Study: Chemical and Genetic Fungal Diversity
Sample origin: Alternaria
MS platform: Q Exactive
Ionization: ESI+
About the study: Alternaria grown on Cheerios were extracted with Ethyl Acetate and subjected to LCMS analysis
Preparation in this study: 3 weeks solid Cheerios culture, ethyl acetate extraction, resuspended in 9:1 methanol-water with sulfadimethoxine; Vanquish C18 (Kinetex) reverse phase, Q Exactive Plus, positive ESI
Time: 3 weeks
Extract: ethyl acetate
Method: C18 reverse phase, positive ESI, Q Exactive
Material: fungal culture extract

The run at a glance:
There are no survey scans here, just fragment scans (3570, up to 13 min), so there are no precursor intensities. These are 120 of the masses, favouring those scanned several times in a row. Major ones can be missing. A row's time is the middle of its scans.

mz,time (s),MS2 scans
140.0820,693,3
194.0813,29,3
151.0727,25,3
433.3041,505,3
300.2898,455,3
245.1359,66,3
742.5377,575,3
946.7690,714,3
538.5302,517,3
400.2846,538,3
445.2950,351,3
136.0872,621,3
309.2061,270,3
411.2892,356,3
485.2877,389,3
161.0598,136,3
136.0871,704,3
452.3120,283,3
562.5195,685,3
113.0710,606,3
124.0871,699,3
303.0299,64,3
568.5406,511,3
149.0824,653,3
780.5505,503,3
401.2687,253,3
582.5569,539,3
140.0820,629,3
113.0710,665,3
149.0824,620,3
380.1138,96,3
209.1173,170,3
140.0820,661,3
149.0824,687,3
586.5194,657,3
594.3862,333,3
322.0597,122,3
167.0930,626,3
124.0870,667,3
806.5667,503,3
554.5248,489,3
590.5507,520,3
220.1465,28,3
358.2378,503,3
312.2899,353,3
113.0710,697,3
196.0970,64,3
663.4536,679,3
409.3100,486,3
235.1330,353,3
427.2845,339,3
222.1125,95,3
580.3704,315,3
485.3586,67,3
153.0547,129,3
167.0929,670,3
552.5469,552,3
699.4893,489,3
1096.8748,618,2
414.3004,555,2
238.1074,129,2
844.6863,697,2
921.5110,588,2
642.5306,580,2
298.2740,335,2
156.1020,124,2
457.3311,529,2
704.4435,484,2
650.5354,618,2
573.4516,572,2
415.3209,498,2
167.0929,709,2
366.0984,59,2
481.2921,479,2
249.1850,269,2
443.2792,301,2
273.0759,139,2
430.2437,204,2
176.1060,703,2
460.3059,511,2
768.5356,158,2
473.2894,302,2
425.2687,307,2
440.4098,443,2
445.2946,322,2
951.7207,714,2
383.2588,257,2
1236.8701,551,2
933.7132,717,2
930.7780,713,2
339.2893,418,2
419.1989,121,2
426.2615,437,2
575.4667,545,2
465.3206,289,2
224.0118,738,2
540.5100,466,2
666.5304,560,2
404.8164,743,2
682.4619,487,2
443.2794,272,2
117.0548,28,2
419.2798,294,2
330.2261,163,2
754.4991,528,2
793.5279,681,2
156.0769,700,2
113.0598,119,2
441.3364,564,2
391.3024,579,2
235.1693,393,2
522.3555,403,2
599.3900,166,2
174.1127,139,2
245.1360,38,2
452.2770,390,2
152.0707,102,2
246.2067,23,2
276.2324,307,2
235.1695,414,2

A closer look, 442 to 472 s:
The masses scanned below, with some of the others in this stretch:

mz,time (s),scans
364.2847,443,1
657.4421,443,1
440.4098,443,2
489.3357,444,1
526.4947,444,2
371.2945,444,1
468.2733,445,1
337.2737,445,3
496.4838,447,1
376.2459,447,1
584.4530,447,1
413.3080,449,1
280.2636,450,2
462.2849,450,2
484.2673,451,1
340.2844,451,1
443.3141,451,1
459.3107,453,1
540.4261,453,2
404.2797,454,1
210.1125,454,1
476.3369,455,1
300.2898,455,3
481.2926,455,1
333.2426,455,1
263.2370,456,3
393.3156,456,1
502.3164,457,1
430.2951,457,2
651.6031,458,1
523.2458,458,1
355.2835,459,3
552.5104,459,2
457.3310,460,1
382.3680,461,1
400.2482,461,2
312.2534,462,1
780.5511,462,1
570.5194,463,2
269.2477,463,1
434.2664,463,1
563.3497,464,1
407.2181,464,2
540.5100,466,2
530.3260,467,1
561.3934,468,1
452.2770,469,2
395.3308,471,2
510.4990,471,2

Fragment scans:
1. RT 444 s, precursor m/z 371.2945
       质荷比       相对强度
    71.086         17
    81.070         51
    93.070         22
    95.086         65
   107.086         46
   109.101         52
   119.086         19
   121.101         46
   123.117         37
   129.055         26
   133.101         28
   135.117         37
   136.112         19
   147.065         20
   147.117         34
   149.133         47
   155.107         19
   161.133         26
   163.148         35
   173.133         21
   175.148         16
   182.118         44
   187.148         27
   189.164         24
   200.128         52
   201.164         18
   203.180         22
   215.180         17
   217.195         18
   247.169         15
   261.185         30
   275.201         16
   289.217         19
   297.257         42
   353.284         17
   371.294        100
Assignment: The ion is C25H39O2+. This scan alone may not settle the call. Confidence 0.97.
Peaks: m/z 371.294 C25H39O2+ precursor; m/z 353.284 C25H37O+; m/z 297.257 C22H33+; m/z 289.217 C19H29O2+; m/z 275.201 C18H27O2+; m/z 261.185 C17H25O2+; m/z 247.169 C16H23O2+; m/z 217.195 C16H25+; m/z 215.180 C16H23+; m/z 203.180 C15H23+; m/z 201.164 C15H21+; m/z 189.164 C14H21+; m/z 187.148 C14H19+; m/z 175.148 C13H19+; m/z 173.133 C13H17+; m/z 163.148 C12H19+; m/z 161.133 C12H17+; m/z 155.107 C9H15O2+; m/z 149.133 C11H17+; m/z 147.117 C11H15+; m/z 135.117 C10H15+; m/z 133.101 C10H13+; m/z 123.117 C9H15+; m/z 119.086 C9H11+; m/z 109.101 C8H13+; m/z 107.086 C8H11+; m/z 95.086 C7H11+; m/z 93.070 C7H9+; m/z 81.070 C6H9+; m/z 71.086 C5H11+

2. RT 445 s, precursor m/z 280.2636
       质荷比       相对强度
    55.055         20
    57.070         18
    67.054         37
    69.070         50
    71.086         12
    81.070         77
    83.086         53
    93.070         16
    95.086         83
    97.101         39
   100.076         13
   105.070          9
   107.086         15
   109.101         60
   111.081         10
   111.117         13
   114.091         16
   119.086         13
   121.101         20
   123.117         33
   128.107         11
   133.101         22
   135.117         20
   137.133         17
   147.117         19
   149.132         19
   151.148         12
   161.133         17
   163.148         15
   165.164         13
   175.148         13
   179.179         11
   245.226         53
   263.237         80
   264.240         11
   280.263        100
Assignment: The ion is C18H34NO+. Confidence 1.00.
Peaks: m/z 280.263 C18H34NO+ precursor; m/z 263.237 C18H31O+; m/z 245.226 C18H29+; m/z 179.179 C13H23+; m/z 165.164 C12H21+; m/z 163.148 C12H19+; m/z 151.148 C11H19+; m/z 149.132 C11H17+; m/z 147.117 C11H15+; m/z 137.133 C10H17+; m/z 135.117 C10H15+; m/z 133.101 C10H13+; m/z 128.107 C7H14NO+; m/z 123.117 C9H15+; m/z 119.086 C9H11+; m/z 114.091 C6H12NO+; m/z 111.117 C8H15+; m/z 111.081 C7H11O+; m/z 109.101 C8H13+; m/z 107.086 C8H11+; m/z 105.070 C8H9+; m/z 100.076 C5H10NO+; m/z 97.101 C7H13+; m/z 95.086 C7H11+; m/z 93.070 C7H9+; m/z 83.086 C6H11+; m/z 81.070 C6H9+; m/z 71.086 C5H11+; m/z 69.070 C5H9+; m/z 67.054 C5H7+; m/z 57.070 C4H9+; m/z 55.055 C4H7+

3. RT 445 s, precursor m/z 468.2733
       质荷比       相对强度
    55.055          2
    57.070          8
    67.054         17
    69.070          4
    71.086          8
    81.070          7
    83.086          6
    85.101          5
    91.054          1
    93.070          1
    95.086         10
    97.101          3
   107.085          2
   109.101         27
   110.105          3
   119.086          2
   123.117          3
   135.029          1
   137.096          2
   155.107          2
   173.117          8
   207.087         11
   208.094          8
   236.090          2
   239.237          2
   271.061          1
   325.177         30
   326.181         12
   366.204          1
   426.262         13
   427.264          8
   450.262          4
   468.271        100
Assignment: Precursor loses H2O to 450.262. Small ions: 173.117 C9H17O3+, 155.107 C9H15O2+, 137.096 C9H13O+, 123.117 C9H15+, 119.086 C9H11+, 109.101 C8H13+, 107.085 C8H11+, 97.101 C7H13+, 95.086 C7H11+, 85.101 C6H13+, 83.086 C6H11+, 81.070 C6H9+, 71.086 C5H11+, 69.070 C5H9+, 67.054 C5H7+, 57.070 C4H9+, 55.055 C4H7+. Ranked ion formulas (unconfirmed): C21H43NO8P+, score 0.44. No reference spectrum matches.

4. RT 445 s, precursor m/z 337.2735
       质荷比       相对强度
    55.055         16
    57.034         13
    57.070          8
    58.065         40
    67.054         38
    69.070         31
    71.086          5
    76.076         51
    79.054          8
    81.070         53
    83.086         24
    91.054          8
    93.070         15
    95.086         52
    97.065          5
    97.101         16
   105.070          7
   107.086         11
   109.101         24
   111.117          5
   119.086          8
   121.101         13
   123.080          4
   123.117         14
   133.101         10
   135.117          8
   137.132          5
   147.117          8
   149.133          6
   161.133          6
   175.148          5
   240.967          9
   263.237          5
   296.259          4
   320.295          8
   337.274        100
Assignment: Likely the lipid MG 18:2 (C21H38O4, [M+H-H2O]+). Confidence 0.83.
Peaks: m/z 337.274 C21H37O3+ precursor; m/z 263.237 C18H31O+; m/z 175.148 C13H19+; m/z 161.133 C12H17+; m/z 149.133 C11H17+; m/z 147.117 C11H15+; m/z 137.132 C10H17+; m/z 135.117 C10H15+; m/z 133.101 C10H13+; m/z 123.117 C9H15+; m/z 123.080 C8H11O+; m/z 119.086 C9H11+; m/z 111.117 C8H15+; m/z 109.101 C8H13+; m/z 107.086 C8H11+; m/z 105.070 C8H9+; m/z 97.101 C7H13+; m/z 97.065 C6H9O+; m/z 95.086 C7H11+; m/z 93.070 C7H9+; m/z 91.054 C7H7+; m/z 83.086 C6H11+; m/z 81.070 C6H9+; m/z 79.054 C6H7+; m/z 71.086 C5H11+; m/z 69.070 C5H9+; m/z 67.054 C5H7+; m/z 57.070 C4H9+; m/z 57.034 C3H5O+; m/z 55.055 C4H7+

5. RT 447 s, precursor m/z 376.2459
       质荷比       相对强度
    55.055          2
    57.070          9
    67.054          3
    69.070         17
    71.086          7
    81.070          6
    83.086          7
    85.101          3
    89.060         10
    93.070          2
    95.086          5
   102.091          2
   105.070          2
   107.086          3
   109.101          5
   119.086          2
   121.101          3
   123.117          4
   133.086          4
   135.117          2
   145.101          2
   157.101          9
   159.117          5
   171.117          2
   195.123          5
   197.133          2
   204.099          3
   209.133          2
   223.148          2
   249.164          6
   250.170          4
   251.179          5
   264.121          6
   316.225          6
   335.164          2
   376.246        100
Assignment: Ion C20H35NNaO4+, likely [M+Na]+ of C20H35NO4; structure open. Confidence 0.80.
Peaks: m/z 376.246 C20H35NNaO4+ precursor; m/z 316.225 C18H31NNaO2+; m/z 264.121 C12H19NNaO4+; m/z 251.179 C19H23+; m/z 249.164 C19H21+; m/z 223.148 C17H19+; m/z 204.099 C10H15NNaO2+; m/z 197.133 C15H17+; m/z 171.117 C13H15+; m/z 159.117 C12H15+; m/z 157.101 C12H13+; m/z 145.101 C11H13+; m/z 135.117 C10H15+; m/z 123.117 C9H15+; m/z 119.086 C9H11+; m/z 109.101 C8H13+; m/z 107.086 C8H11+; m/z 105.070 C8H9+; m/z 102.091 C5H12NO+; m/z 95.086 C7H11+; m/z 93.070 C7H9+; m/z 85.101 C6H13+; m/z 83.086 C6H11+; m/z 81.070 C6H9+; m/z 71.086 C5H11+; m/z 69.070 C5H9+; m/z 67.054 C5H7+; m/z 57.070 C4H9+; m/z 55.055 C4H7+

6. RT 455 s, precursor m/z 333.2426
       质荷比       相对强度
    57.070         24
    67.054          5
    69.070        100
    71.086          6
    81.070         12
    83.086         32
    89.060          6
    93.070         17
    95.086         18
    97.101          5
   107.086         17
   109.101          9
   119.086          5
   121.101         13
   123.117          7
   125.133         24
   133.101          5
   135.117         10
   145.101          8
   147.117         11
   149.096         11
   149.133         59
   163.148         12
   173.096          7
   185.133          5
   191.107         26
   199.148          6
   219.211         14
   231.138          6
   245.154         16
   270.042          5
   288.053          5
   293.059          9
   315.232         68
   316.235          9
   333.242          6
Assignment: The ion is C21H33O3+. Confidence 1.00.
Peaks: m/z 333.242 C21H33O3+ precursor; m/z 315.232 C21H31O2+; m/z 245.154 C16H21O2+; m/z 231.138 C15H19O2+; m/z 219.211 C16H27+; m/z 199.148 C15H19+; m/z 191.107 C12H15O2+; m/z 185.133 C14H17+; m/z 173.096 C12H13O+; m/z 163.148 C12H19+; m/z 149.133 C11H17+; m/z 149.096 C10H13O+; m/z 147.117 C11H15+; m/z 145.101 C11H13+; m/z 135.117 C10H15+; m/z 133.101 C10H13+; m/z 125.133 C9H17+; m/z 123.117 C9H15+; m/z 119.086 C9H11+; m/z 109.101 C8H13+; m/z 107.086 C8H11+; m/z 97.101 C7H13+; m/z 95.086 C7H11+; m/z 93.070 C7H9+; m/z 83.086 C6H11+; m/z 81.070 C6H9+; m/z 71.086 C5H11+; m/z 69.070 C5H9+; m/z 67.054 C5H7+; m/z 57.070 C4H9+

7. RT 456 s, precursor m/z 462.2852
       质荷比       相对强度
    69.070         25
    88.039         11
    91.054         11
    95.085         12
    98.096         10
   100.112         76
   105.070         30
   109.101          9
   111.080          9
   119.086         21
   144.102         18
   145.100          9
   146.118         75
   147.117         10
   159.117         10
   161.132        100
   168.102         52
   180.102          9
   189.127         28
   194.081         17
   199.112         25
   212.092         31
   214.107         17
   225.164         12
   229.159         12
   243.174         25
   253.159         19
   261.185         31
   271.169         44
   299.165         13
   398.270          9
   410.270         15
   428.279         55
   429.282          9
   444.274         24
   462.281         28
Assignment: The ion is C26H40NO6+. Confidence 1.00.
Peaks: m/z 462.281 C26H40NO6+ precursor; m/z 444.274 C26H38NO5+; m/z 398.270 C25H36NO3+; m/z 299.165 C19H23O3+; m/z 271.169 C18H23O2+; m/z 261.185 C17H25O2+; m/z 253.159 C18H21O+; m/z 243.174 C17H23O+; m/z 229.159 C16H21O+; m/z 225.164 C17H21+; m/z 214.107 C10H16NO4+; m/z 212.092 C10H14NO4+; m/z 199.112 C14H15O+; m/z 194.081 C10H12NO3+; m/z 189.127 C13H17O+; m/z 180.102 C10H14NO2+; m/z 168.102 C9H14NO2+; m/z 161.132 C12H17+; m/z 159.117 C12H15+; m/z 147.117 C11H15+; m/z 146.118 C7H16NO2+; m/z 144.102 C7H14NO2+; m/z 119.086 C9H11+; m/z 111.080 C7H11O+; m/z 109.101 C8H13+; m/z 105.070 C8H9+; m/z 100.112 C6H14N+; m/z 98.096 C6H12N+; m/z 95.085 C7H11+; m/z 91.054 C7H7+; m/z 88.039 C3H6NO2+; m/z 69.070 C5H9+

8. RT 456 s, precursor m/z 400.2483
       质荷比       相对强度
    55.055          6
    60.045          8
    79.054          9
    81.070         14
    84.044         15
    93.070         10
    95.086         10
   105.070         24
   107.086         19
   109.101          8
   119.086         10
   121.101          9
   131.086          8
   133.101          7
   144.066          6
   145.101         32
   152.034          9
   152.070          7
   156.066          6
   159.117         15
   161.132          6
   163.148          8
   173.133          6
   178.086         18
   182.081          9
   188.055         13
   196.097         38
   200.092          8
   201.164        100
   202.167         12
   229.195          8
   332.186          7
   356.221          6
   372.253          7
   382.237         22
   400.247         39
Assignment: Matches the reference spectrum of Altersetin. Formula C24H33NO4, ion [M+H]+, structure CC=CC=CC1C=CC2CC(C)CCC2C1(C)C(O)=C1C(=O)C(C(C)O)N=C1O. The spectrum does not separate it from CC=CC=CC1C=CC2CC(C)CCC2C1(C)C(=O)c1c(O)[nH]c(C(C)O)c1O.
Peaks: m/z 400.247 C24H34NO4+ precursor; m/z 382.237 C24H32NO3+; m/z 332.186 C19H26NO4+; m/z 201.164 C15H21+; m/z 196.097 C10H14NO3+; m/z 182.081 C9H12NO3+; m/z 178.086 C10H12NO2+; m/z 173.133 C13H17+; m/z 163.148 C12H19+; m/z 161.132 C12H17+; m/z 159.117 C12H15+; m/z 156.066 C7H10NO3+; m/z 152.070 C8H10NO2+; m/z 152.034 C7H6NO3+; m/z 145.101 C11H13+; m/z 133.101 C10H13+; m/z 131.086 C10H11+; m/z 119.086 C9H11+; m/z 109.101 C8H13+; m/z 107.086 C8H11+; m/z 105.070 C8H9+; m/z 95.086 C7H11+; m/z 93.070 C7H9+; m/z 84.044 C4H6NO+; m/z 81.070 C6H9+; m/z 79.054 C6H7+

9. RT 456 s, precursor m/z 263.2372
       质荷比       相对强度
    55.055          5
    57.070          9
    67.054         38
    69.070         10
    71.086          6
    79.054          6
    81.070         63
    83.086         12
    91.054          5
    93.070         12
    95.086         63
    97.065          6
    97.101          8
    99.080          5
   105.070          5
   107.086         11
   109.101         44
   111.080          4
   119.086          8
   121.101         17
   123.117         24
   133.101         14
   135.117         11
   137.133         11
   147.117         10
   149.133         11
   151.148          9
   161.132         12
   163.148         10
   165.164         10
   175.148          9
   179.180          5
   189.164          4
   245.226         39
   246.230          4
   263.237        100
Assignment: The ion is C18H31O+. Confidence 1.00.
Peaks: m/z 263.237 C18H31O+ precursor; m/z 245.226 C18H29+; m/z 189.164 C14H21+; m/z 179.180 C13H23+; m/z 175.148 C13H19+; m/z 165.164 C12H21+; m/z 163.148 C12H19+; m/z 161.132 C12H17+; m/z 151.148 C11H19+; m/z 149.133 C11H17+; m/z 147.117 C11H15+; m/z 137.133 C10H17+; m/z 135.117 C10H15+; m/z 133.101 C10H13+; m/z 123.117 C9H15+; m/z 119.086 C9H11+; m/z 111.080 C7H11O+; m/z 109.101 C8H13+; m/z 107.086 C8H11+; m/z 105.070 C8H9+; m/z 99.080 C6H11O+; m/z 97.101 C7H13+; m/z 97.065 C6H9O+; m/z 95.086 C7H11+; m/z 93.070 C7H9+; m/z 91.054 C7H7+; m/z 83.086 C6H11+; m/z 81.070 C6H9+; m/z 79.054 C6H7+; m/z 71.086 C5H11+; m/z 69.070 C5H9+; m/z 67.054 C5H7+; m/z 57.070 C4H9+; m/z 55.055 C4H7+

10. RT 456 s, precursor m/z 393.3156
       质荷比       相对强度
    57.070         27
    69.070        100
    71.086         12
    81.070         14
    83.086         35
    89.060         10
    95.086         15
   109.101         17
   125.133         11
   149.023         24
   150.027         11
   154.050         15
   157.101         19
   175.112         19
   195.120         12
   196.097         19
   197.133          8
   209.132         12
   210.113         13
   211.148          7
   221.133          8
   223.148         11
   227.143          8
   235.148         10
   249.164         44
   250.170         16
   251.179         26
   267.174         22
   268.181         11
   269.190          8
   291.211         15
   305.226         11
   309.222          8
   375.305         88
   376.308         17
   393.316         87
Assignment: The ion is C28H41O+. Confidence 0.96.
Peaks: m/z 393.316 C28H41O+ precursor; m/z 375.305 C28H39+; m/z 309.222 C22H29O+; m/z 305.226 C23H29+; m/z 291.211 C22H27+; m/z 269.190 C19H25O+; m/z 267.174 C19H23O+; m/z 251.179 C19H23+; m/z 249.164 C19H21+; m/z 235.148 C18H19+; m/z 227.143 C16H19O+; m/z 223.148 C17H19+; m/z 221.133 C17H17+; m/z 211.148 C16H19+; m/z 209.132 C16H17+; m/z 197.133 C15H17+; m/z 175.112 C12H15O+; m/z 157.101 C12H13+; m/z 125.133 C9H17+; m/z 109.101 C8H13+; m/z 95.086 C7H11+; m/z 83.086 C6H11+; m/z 81.070 C6H9+; m/z 71.086 C5H11+; m/z 69.070 C5H9+; m/z 57.070 C4H9+

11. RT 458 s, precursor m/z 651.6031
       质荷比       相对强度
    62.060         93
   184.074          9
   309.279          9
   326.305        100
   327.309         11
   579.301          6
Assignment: The ion is C40H79N2O4+. Confidence 1.00.
Peaks: m/z 326.305 C20H40NO2+; m/z 309.279 C20H37O2+; m/z 62.060 C2H8NO+

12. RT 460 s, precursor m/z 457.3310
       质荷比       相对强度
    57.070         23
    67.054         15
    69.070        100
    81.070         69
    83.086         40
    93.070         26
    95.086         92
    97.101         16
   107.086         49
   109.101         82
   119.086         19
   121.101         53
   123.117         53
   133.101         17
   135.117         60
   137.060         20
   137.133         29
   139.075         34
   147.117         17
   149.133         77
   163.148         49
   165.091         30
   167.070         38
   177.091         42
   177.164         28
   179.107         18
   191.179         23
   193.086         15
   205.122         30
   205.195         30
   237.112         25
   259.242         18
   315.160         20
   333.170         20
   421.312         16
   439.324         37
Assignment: Ion C29H45O4+, likely [M+H]+ of C29H44O4; structure open. Confidence 0.79. Likely class: Prenol lipids.
Peaks: m/z 421.312 C29H41O2+; m/z 315.160 C19H23O4+; m/z 259.242 C19H31+; m/z 237.112 C13H17O4+; m/z 205.195 C15H25+; m/z 205.122 C13H17O2+; m/z 193.086 C11H13O3+; m/z 191.179 C14H23+; m/z 179.107 C11H15O2+; m/z 177.164 C13H21+; m/z 177.091 C11H13O2+; m/z 167.070 C9H11O3+; m/z 165.091 C10H13O2+; m/z 163.148 C12H19+; m/z 149.133 C11H17+; m/z 147.117 C11H15+; m/z 139.075 C8H11O2+; m/z 137.133 C10H17+; m/z 137.060 C8H9O2+; m/z 135.117 C10H15+; m/z 133.101 C10H13+; m/z 123.117 C9H15+; m/z 119.086 C9H11+; m/z 109.101 C8H13+; m/z 107.086 C8H11+; m/z 97.101 C7H13+; m/z 95.086 C7H11+; m/z 93.070 C7H9+; m/z 83.086 C6H11+; m/z 81.070 C6H9+; m/z 69.070 C5H9+; m/z 67.054 C5H7+; m/z 57.070 C4H9+

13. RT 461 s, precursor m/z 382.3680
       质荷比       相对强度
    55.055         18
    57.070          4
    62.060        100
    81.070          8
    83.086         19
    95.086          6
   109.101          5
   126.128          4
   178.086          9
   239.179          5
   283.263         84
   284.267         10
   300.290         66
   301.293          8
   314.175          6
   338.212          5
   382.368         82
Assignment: N-acylethanolamine; NAE 22:1; C24H47NO2; [M+H]+. The chain is known only by its carbons and double bonds.
Peaks: m/z 382.368 C24H48NO2+ precursor; m/z 300.290 C18H38NO2+; m/z 283.263 C18H35O2+; m/z 126.128 C8H16N+; m/z 109.101 C8H13+; m/z 95.086 C7H11+; m/z 83.086 C6H11+; m/z 81.070 C6H9+; m/z 62.060 C2H8NO+; m/z 57.070 C4H9+; m/z 55.055 C4H7+

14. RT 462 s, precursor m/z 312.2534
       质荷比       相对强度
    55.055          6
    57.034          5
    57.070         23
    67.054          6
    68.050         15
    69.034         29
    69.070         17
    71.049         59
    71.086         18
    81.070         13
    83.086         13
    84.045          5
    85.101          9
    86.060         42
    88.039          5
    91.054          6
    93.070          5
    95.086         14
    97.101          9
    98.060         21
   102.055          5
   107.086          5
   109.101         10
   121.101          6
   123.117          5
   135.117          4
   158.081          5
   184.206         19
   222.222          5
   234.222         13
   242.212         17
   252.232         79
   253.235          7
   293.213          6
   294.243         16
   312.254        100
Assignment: The ion is C18H34NO3+. Confidence 0.98.
Peaks: m/z 312.254 C18H34NO3+ precursor; m/z 294.243 C18H32NO2+; m/z 252.232 C16H30NO+; m/z 242.212 C14H28NO2+; m/z 234.222 C16H28N+; m/z 222.222 C15H28N+; m/z 184.206 C12H26N+; m/z 158.081 C7H12NO3+; m/z 135.117 C10H15+; m/z 123.117 C9H15+; m/z 109.101 C8H13+; m/z 107.086 C8H11+; m/z 102.055 C4H8NO2+; m/z 98.060 C5H8NO+; m/z 97.101 C7H13+; m/z 95.086 C7H11+; m/z 93.070 C7H9+; m/z 91.054 C7H7+; m/z 88.039 C3H6NO2+; m/z 86.060 C4H8NO+; m/z 85.101 C6H13+; m/z 84.045 C4H6NO+; m/z 83.086 C6H11+; m/z 81.070 C6H9+; m/z 71.086 C5H11+; m/z 71.049 C4H7O+; m/z 69.070 C5H9+; m/z 69.034 C4H5O+; m/z 68.050 C4H6N+; m/z 67.054 C5H7+; m/z 57.070 C4H9+; m/z 57.034 C3H5O+; m/z 55.055 C4H7+

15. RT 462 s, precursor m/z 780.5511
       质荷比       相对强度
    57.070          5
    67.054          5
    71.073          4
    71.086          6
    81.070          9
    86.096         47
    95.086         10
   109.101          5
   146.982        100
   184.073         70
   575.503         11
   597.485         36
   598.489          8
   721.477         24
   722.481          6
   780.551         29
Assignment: Ion C42H80NNaO8P+, likely [M+Na]+ of C42H80NO8P; structure open. Confidence 0.96. Likely class: Glycerophospholipids.
Peaks: m/z 780.551 C42H80NNaO8P+ precursor; m/z 721.477 C39H71NaO8P+; m/z 575.503 C37H67O4+; m/z 146.982 C2H5NaO4P+; m/z 109.101 C8H13+; m/z 95.086 C7H11+; m/z 86.096 C5H12N+; m/z 81.070 C6H9+; m/z 71.086 C5H11+; m/z 67.054 C5H7+; m/z 57.070 C4H9+

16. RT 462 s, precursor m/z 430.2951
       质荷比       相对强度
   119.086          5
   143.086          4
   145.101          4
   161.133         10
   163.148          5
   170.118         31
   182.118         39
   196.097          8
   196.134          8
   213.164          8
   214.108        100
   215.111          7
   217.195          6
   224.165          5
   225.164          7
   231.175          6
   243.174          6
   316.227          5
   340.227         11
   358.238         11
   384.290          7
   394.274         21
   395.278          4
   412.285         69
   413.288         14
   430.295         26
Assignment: C26H39NO4, [M+H]+, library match (level 2). SMILES CCC(C)c1c(O)c(C(=O)C2C3C(C)CC(C)CC3C=CC2C2(C)OC2C)c(O)n1C A positional isomer or stereoisomer could give the same spectrum.
Peaks: m/z 430.295 C26H40NO4+ precursor; m/z 412.285 C26H38NO3+; m/z 394.274 C26H36NO2+; m/z 384.290 C25H38NO2+; m/z 358.238 C22H32NO3+; m/z 340.227 C22H30NO2+; m/z 316.227 C20H30NO2+; m/z 243.174 C17H23O+; m/z 231.175 C16H23O+; m/z 225.164 C17H21+; m/z 224.165 C13H22NO2+; m/z 217.195 C16H25+; m/z 214.108 C10H16NO4+; m/z 213.164 C16H21+; m/z 196.134 C11H18NO2+; m/z 196.097 C10H14NO3+; m/z 182.118 C10H16NO2+; m/z 170.118 C9H16NO2+; m/z 163.148 C12H19+; m/z 161.133 C12H17+; m/z 145.101 C11H13+; m/z 143.086 C11H11+; m/z 119.086 C9H11+

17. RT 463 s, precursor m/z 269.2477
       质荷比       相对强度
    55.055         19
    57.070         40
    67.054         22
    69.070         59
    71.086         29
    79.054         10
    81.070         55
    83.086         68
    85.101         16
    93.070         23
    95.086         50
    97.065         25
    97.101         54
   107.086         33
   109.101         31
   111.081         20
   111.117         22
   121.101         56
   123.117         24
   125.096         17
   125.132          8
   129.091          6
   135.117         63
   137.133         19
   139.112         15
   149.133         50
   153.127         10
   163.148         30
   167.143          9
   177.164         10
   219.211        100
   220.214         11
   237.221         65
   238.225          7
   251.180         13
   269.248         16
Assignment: The ion is C17H33O2+. Confidence 1.00.
Structure candidates for C17H34O3 [M+H-H2O]+, most likely first: 0.07 methyl 7-hydroxyhexadecanoate, CCCCCCCCCC(O)CCCCCC(=O)OC; 0.07 methyl 10-hydroxyhexadecanoate, CCCCCCC(O)CCCCCCCCC(=O)OC; 0.06 methyl 8-hydroxyhexadecanoate, CCCCCCCCC(O)CCCCCCC(=O)OC; 0.05 methyl 6-hydroxyhexadecanoate, CCCCCCCCCCC(O)CCCCC(=O)OC; 0.03 methyl 9-hydroxyhexadecanoate, CCCCCCCC(O)CCCCCCCC(=O)OC; 0.72 other
Peaks: m/z 269.248 C17H33O2+ precursor; m/z 237.221 C16H29O+; m/z 219.211 C16H27+; m/z 167.143 C11H19O+; m/z 153.127 C10H17O+; m/z 139.112 C9H15O+; m/z 137.133 C10H17+; m/z 135.117 C10H15+; m/z 129.091 C7H13O2+; m/z 125.132 C9H17+; m/z 125.096 C8H13O+; m/z 123.117 C9H15+; m/z 111.117 C8H15+; m/z 111.081 C7H11O+; m/z 109.101 C8H13+; m/z 107.086 C8H11+; m/z 97.101 C7H13+; m/z 97.065 C6H9O+; m/z 95.086 C7H11+; m/z 93.070 C7H9+; m/z 85.101 C6H13+; m/z 83.086 C6H11+; m/z 81.070 C6H9+; m/z 79.054 C6H7+; m/z 71.086 C5H11+; m/z 69.070 C5H9+; m/z 67.054 C5H7+; m/z 57.070 C4H9+; m/z 55.055 C4H7+

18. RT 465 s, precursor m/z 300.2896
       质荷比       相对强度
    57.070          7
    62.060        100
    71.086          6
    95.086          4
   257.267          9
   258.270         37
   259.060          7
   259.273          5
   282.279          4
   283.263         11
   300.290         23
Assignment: [M+H]+ of NAE 16:0, C18H37NO2 (rule-based lipid annotation). The spectrum gives chain length, not branching or attachment site.
Peaks: m/z 300.290 C18H38NO2+ precursor; m/z 283.263 C18H35O2+; m/z 282.279 C18H36NO+; m/z 95.086 C7H11+; m/z 71.086 C5H11+; m/z 62.060 C2H8NO+; m/z 57.070 C4H9+

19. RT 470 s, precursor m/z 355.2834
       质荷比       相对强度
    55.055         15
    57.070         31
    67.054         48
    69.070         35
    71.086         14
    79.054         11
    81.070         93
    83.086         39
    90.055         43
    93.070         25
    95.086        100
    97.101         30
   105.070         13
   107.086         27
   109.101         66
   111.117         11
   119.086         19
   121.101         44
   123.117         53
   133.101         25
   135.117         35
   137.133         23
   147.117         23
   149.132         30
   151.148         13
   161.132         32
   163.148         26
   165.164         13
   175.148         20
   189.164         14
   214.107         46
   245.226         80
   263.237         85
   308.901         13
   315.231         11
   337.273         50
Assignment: Ion C21H39O4+, likely [M+H]+ of C21H38O4; structure open. Confidence 0.96.
Peaks: m/z 337.273 C21H37O3+; m/z 263.237 C18H31O+; m/z 245.226 C18H29+; m/z 189.164 C14H21+; m/z 175.148 C13H19+; m/z 165.164 C12H21+; m/z 163.148 C12H19+; m/z 161.132 C12H17+; m/z 151.148 C11H19+; m/z 149.132 C11H17+; m/z 147.117 C11H15+; m/z 137.133 C10H17+; m/z 135.117 C10H15+; m/z 133.101 C10H13+; m/z 123.117 C9H15+; m/z 119.086 C9H11+; m/z 111.117 C8H15+; m/z 109.101 C8H13+; m/z 107.086 C8H11+; m/z 105.070 C8H9+; m/z 97.101 C7H13+; m/z 95.086 C7H11+; m/z 93.070 C7H9+; m/z 83.086 C6H11+; m/z 81.070 C6H9+; m/z 79.054 C6H7+; m/z 71.086 C5H11+; m/z 69.070 C5H9+; m/z 67.054 C5H7+; m/z 57.070 C4H9+; m/z 55.055 C4H7+

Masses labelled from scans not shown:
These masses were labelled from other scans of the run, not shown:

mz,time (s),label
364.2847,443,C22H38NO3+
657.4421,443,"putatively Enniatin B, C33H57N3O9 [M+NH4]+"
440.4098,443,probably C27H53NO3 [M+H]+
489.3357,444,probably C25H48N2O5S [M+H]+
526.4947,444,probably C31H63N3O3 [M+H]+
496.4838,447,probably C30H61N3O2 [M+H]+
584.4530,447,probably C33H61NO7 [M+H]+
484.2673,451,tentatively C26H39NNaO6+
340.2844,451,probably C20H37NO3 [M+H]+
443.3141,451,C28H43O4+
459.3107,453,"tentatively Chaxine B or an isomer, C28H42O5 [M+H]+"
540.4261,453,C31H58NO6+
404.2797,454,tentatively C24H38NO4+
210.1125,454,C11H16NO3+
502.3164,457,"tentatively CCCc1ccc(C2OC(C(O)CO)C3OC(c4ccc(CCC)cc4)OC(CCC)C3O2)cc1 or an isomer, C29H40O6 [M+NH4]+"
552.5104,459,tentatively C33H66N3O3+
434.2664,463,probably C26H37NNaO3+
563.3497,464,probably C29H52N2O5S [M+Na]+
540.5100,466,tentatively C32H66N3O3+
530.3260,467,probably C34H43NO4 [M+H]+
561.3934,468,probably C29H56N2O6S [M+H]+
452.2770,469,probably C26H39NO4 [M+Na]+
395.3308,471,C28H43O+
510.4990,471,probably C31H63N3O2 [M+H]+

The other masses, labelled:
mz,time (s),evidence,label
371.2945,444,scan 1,probably C25H39O2+
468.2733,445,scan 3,unknown
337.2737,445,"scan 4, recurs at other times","likely MG 18:2, C21H38O4 [M+H-H2O]+ (perhaps background, or a peak's tail)"
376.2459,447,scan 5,probably C20H35NO4 [M+Na]+
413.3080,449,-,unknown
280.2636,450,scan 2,C18H34NO+
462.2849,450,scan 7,C26H40NO6+
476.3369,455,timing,probably [M+NH4]+ of the molecule that gives 459.3107 (tentatively Chaxine B or an isomer)
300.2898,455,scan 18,"NAE 16:0, C18H37NO2 [M+H]+"
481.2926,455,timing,probably [M+Na]+ of the molecule that gives 459.3107 (tentatively Chaxine B or an isomer)
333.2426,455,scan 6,C21H33O3+
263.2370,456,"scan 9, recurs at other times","C18H31O+ (perhaps background, or a peak's tail)"
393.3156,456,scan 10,C28H41O+
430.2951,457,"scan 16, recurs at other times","putatively CCC(C)c1c(O)c(C(=O)C2C3C(C)CC(C)CC3C=CC2C2(C)OC2C)c(O)n1C, C26H39NO4 [M+H]+ (perhaps background, or a peak's tail)"
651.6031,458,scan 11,C40H79N2O4+
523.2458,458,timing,probably [M+K]+ of the molecule that gives 502.3164 (C29H40O6)
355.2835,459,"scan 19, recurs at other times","probably C21H38O4 [M+H]+ (perhaps background, or a peak's tail)"
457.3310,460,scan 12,probably C29H44O4 [M+H]+
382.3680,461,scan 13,"NAE 22:1, C24H47NO2 [M+H]+"
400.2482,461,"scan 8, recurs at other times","putatively Altersetin or an isomer, C24H33NO4 [M+H]+ (perhaps background, or a peak's tail)"
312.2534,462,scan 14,C18H34NO3+
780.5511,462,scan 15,probably C42H80NO8P [M+Na]+
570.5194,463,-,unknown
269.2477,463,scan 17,C17H33O2+
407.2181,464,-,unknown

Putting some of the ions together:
- At 453 s, 3 masses probably come from one molecule, tentatively Chaxine B or an isomer (C28H42O5): 459.3107 [M+H]+, 481.2926 [M+Na]+ and 476.3369 [M+NH4]+.
- At 457 s, 2 masses probably come from one molecule, tentatively CCCc1ccc(C2OC(C(O)CO)C3OC(c4ccc(CCC)cc4)OC(CCC)C3O2)cc1 or an isomer (C29H40O6): 502.3164 [M+NH4]+ and 523.2458 [M+K]+.